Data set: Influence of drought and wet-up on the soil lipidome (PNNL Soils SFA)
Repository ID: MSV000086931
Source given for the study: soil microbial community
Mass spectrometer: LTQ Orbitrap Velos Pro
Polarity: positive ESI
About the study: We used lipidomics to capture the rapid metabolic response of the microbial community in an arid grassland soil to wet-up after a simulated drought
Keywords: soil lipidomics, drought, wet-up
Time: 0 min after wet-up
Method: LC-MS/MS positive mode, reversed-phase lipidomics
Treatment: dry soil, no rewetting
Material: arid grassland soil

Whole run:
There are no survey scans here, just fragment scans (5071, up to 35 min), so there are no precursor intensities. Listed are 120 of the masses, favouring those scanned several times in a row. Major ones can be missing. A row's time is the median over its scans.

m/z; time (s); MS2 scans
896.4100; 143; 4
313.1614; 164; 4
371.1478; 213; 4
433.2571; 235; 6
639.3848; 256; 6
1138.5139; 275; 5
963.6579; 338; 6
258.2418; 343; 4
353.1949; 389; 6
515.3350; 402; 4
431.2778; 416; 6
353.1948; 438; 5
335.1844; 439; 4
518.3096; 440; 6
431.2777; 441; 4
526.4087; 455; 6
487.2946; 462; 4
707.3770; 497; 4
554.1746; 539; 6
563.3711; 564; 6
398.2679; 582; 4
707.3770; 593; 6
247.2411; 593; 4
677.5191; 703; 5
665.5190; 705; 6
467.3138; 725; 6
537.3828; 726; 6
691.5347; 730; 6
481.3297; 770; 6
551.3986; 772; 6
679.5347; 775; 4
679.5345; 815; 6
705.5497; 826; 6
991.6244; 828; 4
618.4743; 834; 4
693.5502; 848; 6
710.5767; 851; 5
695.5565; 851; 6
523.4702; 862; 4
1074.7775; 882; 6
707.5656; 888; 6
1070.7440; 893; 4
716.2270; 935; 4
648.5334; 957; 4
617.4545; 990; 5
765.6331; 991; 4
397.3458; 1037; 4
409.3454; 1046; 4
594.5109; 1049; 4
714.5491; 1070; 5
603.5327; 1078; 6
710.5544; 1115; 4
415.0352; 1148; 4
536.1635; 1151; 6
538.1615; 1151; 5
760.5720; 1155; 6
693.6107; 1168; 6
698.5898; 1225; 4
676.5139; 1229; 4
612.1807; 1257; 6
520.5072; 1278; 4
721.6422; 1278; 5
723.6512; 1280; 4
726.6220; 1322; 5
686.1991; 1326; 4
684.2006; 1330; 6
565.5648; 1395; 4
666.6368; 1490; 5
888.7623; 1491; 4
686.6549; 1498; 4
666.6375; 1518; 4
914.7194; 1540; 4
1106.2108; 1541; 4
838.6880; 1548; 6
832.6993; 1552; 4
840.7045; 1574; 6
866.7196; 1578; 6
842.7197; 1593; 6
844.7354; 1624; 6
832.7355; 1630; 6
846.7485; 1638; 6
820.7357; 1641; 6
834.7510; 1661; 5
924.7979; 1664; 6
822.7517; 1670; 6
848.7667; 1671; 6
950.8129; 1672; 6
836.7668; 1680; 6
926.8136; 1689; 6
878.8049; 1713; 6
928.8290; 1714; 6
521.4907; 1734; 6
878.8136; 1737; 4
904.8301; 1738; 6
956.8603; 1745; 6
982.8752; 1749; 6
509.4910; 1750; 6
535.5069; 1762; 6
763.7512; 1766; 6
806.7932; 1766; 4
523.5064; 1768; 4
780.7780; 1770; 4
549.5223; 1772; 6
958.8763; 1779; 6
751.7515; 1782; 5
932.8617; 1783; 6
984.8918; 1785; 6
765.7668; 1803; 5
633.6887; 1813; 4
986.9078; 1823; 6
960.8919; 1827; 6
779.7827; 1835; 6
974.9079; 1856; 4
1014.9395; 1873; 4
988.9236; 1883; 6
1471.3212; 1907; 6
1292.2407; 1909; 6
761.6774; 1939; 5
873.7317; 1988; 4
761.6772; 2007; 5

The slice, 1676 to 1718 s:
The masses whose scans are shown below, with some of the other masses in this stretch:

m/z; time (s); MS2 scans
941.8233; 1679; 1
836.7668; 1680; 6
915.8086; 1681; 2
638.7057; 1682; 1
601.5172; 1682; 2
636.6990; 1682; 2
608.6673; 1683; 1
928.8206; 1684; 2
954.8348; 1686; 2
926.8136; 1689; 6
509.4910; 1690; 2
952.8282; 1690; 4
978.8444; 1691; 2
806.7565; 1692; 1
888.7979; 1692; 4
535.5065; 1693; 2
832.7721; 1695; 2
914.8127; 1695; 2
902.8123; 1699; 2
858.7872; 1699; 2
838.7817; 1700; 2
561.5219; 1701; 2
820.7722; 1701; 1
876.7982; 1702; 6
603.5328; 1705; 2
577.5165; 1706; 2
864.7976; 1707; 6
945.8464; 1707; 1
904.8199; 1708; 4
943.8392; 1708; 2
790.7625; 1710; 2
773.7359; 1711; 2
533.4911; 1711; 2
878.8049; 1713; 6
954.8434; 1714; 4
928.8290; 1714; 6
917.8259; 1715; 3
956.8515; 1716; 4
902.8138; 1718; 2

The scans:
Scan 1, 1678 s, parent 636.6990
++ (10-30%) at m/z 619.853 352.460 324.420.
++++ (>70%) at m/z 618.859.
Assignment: Likely inorganic or metal-containing ion. This scan alone may not settle the call.

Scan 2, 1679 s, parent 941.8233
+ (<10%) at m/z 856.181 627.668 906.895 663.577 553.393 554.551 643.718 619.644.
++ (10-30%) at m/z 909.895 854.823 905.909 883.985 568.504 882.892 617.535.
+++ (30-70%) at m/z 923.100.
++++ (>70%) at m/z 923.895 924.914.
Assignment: Tentative composition C59H109N2O6+. Another ion of the same compound would help confirm this.

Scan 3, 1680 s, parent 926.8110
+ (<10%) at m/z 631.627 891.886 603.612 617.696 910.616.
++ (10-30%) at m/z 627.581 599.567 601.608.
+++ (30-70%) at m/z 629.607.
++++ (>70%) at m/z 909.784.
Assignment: Tentative composition C59H108NO6+.
Fragment ions:
- 629.607 C39H81O5+
- 909.784 C59H105O6+ loss of NH3

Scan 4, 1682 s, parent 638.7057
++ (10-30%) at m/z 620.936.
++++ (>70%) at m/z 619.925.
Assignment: Likely inorganic or metal-containing ion. This scan alone may not settle the call.

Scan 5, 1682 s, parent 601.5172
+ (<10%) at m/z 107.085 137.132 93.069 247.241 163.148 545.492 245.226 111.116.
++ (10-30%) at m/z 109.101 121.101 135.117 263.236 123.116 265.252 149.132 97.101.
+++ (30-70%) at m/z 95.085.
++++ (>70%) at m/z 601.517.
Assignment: Tentative composition C39H69O4+.
Fragment ions:
- 93.069 C7H9+
- 95.085 C7H11+
- 97.101 C7H13+
- 107.085 C8H11+
- 109.101 C8H13+
- 111.116 C8H15+
- 121.101 C9H13+
- 123.116 C9H15+
- 135.117 C10H15+
- 137.132 C10H17+
- 149.132 C11H17+
- 163.148 C12H19+
- 245.226 C18H29+
- 247.241 C18H31+
- 263.236 C18H31O+
- 265.252 C18H33O+
- 545.492 C36H65O3+ loss of C3H4O
- 601.517 C39H69O4+ (precursor)

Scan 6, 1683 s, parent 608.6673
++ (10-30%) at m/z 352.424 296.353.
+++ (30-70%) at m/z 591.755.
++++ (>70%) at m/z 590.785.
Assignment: Likely inorganic or metal-containing ion. This scan alone may not settle the call.

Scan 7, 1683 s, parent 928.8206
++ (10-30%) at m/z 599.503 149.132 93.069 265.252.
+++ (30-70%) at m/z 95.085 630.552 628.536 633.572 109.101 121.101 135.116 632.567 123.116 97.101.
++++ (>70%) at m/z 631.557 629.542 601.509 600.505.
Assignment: Composition C59H108NO6+; not identified further. What was isolated is the M+2 isotope of that ion.

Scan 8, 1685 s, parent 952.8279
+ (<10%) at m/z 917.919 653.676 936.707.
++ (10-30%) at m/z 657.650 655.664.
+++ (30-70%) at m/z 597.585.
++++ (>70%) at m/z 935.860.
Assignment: Tentative composition C61H110NO6+. Much of the strong signal is not assigned to this ion.

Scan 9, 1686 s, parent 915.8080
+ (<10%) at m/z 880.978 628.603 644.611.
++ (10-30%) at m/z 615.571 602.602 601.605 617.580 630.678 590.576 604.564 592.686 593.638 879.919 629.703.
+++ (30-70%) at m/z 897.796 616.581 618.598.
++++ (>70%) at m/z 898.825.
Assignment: Tentative composition C57H107N2O6+. Another ion of the same compound would help confirm this.

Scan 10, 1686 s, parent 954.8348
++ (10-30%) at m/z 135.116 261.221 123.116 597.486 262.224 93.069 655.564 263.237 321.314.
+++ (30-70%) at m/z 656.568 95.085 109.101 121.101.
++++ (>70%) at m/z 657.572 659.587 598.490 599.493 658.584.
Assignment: Tentative composition C61H110NO6+. What was isolated is the M+2 isotope of that ion.

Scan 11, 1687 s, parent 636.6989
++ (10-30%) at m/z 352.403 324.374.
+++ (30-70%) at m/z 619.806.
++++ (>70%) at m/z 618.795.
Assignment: Likely inorganic or metal-containing ion.

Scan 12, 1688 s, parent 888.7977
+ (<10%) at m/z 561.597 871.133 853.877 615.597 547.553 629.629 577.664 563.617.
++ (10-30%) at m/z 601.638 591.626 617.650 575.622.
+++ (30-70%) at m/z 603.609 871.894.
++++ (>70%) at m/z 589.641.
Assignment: Composition C56H106NO6+; not identified further. This scan alone may not settle the call.

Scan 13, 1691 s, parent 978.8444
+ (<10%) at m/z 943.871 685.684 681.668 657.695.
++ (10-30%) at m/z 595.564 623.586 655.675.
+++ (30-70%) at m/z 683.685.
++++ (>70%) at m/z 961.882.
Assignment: Composition C63H112NO6+; not identified further. Much of the strong signal is not assigned to this ion.

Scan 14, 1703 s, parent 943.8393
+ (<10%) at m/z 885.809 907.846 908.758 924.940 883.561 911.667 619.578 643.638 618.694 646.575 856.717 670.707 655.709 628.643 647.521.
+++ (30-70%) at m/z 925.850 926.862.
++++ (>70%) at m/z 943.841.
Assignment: Tentative composition C59H111N2O6+. Another ion of the same compound would help confirm this.

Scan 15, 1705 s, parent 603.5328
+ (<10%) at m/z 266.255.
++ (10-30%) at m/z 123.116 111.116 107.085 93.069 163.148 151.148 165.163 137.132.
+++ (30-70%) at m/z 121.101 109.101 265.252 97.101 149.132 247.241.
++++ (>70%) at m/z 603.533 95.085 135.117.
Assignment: Composition C39H71O4+; not identified further. Likely class: Glycerolipids.
Fragment ions:
- 93.069 C7H9+
- 95.085 C7H11+
- 97.101 C7H13+
- 107.085 C8H11+
- 109.101 C8H13+
- 111.116 C8H15+
- 121.101 C9H13+
- 123.116 C9H15+
- 135.117 C10H15+
- 137.132 C10H17+
- 149.132 C11H17+
- 151.148 C11H19+
- 163.148 C12H19+
- 165.163 C12H21+
- 247.241 C18H31+
- 265.252 C18H33O+
- 603.533 C39H71O4+ (precursor)

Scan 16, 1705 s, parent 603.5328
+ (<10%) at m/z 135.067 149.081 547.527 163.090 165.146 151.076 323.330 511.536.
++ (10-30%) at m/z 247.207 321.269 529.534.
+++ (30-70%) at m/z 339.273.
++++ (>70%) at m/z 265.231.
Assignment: Composition C39H71O4+; not identified further. This scan alone may not settle the call. Much of the strong signal is not assigned to this ion.

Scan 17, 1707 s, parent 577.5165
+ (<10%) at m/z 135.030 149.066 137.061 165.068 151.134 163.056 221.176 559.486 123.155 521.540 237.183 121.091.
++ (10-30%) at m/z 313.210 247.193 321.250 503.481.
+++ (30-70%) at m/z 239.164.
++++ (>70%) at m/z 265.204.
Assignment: Composition C37H69O4+; not identified further. This scan alone may not settle the call.

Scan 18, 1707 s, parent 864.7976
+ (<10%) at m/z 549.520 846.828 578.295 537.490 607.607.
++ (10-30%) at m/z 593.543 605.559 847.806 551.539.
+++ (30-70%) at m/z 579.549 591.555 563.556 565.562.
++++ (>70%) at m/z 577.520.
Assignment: Composition C54H106NO6+; not identified further.

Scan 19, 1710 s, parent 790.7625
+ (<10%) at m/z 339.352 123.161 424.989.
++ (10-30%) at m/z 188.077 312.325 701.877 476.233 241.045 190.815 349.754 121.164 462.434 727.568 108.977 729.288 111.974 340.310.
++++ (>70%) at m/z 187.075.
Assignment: Tentative composition C51H100NO4+. This scan alone may not settle the call.

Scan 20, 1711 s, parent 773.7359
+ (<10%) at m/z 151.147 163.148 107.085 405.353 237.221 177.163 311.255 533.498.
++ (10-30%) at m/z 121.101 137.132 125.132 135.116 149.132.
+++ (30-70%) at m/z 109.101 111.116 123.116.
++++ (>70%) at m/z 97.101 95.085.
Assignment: Tentative composition C51H97O4+.
Fragment ions:
- 95.085 C7H11+
- 97.101 C7H13+
- 107.085 C8H11+
- 109.101 C8H13+
- 111.116 C8H15+
- 121.101 C9H13+
- 123.116 C9H15+
- 125.132 C9H17+
- 135.116 C10H15+
- 137.132 C10H17+
- 149.132 C11H17+
- 151.147 C11H19+
- 163.148 C12H19+
- 177.163 C13H21+
- 237.221 C16H29O+

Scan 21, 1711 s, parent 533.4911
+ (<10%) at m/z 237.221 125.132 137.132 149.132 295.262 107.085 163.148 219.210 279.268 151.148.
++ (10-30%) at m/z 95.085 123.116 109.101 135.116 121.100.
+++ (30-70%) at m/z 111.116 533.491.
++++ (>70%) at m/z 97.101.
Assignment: Tentative composition C35H65O3+.
Fragment ions:
- 95.085 C7H11+
- 97.101 C7H13+
- 107.085 C8H11+
- 109.101 C8H13+
- 111.116 C8H15+
- 121.100 C9H13+
- 123.116 C9H15+
- 125.132 C9H17+
- 135.116 C10H15+
- 137.132 C10H17+
- 149.132 C11H17+
- 163.148 C12H19+
- 219.210 C16H27+
- 237.221 C16H29O+
- 295.262 C19H35O2+
- 533.491 C35H65O3+ (precursor)

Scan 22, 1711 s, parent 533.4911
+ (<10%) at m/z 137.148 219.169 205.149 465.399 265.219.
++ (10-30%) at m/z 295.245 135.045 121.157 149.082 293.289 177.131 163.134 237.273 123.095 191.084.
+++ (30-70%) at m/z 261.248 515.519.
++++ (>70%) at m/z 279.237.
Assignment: Tentative composition C35H65O3+. This scan alone may not settle the call. Much of the strong signal is not assigned to this ion.

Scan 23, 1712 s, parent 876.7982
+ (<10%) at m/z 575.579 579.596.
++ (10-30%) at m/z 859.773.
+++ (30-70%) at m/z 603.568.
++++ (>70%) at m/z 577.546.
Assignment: Tentative composition C55H106NO6+. This scan alone may not settle the call.

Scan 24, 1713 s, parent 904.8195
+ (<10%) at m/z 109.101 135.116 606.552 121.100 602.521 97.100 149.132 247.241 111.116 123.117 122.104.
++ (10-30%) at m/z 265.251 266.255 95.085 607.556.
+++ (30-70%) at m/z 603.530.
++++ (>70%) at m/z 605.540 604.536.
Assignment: Tentative composition C57H108NO6+. What was isolated is the M+2 isotope of that ion.

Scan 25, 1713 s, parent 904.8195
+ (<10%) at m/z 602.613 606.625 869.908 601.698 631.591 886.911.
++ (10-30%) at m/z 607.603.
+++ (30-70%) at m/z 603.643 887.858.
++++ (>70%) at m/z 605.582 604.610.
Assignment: Composition C57H108NO6+; not identified further. Likely class: Glycerolipids. What was isolated is the M+2 isotope of that ion.

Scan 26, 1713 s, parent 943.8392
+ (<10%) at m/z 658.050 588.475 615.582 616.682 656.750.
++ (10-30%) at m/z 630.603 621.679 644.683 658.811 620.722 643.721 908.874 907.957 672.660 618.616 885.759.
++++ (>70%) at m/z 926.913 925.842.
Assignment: Tentative composition C59H111N2O6+. Another ion of the same compound would help confirm this.

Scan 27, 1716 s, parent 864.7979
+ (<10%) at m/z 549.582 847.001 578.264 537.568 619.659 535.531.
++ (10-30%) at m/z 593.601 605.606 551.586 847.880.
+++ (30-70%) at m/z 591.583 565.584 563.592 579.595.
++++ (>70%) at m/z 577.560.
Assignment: Tentative composition C54H106NO6+. This scan alone may not settle the call.

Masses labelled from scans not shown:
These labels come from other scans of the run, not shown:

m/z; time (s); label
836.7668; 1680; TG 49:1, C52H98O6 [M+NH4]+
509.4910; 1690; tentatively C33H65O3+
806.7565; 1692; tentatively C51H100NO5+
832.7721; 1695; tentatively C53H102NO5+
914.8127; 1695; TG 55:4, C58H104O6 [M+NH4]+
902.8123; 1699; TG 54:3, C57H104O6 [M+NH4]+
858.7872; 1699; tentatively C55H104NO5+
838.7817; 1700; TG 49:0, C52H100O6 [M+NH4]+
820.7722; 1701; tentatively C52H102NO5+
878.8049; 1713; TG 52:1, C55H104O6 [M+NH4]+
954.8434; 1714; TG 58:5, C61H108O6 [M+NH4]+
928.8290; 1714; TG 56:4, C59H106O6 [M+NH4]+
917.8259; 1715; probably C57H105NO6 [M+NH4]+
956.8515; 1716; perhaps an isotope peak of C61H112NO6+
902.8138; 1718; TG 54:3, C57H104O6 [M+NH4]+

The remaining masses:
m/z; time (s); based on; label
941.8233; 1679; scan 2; tentatively C59H109N2O6+
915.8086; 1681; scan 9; tentatively C57H107N2O6+
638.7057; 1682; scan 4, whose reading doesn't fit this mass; unlabelled
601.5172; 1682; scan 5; tentatively C39H69O4+
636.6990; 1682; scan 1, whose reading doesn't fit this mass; unlabelled
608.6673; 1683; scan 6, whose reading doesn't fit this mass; unlabelled
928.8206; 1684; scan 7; perhaps an isotope peak of C59H108NO6+
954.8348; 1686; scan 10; perhaps an isotope peak of C61H110NO6+
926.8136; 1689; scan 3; tentatively C59H108NO6+
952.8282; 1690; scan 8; tentatively C61H110NO6+ (the spectrum may be mixed)
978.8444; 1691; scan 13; probably C63H112NO6+ (the spectrum may be mixed)
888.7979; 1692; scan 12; probably C56H106NO6+
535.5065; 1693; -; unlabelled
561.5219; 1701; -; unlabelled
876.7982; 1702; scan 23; tentatively C55H106NO6+
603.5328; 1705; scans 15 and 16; C39H71O4+
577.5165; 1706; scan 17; probably C37H69O4+
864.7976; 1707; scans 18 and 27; probably C54H106NO6+
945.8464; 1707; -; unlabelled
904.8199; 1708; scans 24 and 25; perhaps an isotope peak of C57H108NO6+
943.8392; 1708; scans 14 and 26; tentatively C59H111N2O6+
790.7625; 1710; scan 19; tentatively C51H100NO4+
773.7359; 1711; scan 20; tentatively C51H97O4+
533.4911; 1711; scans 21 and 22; tentatively C35H65O3+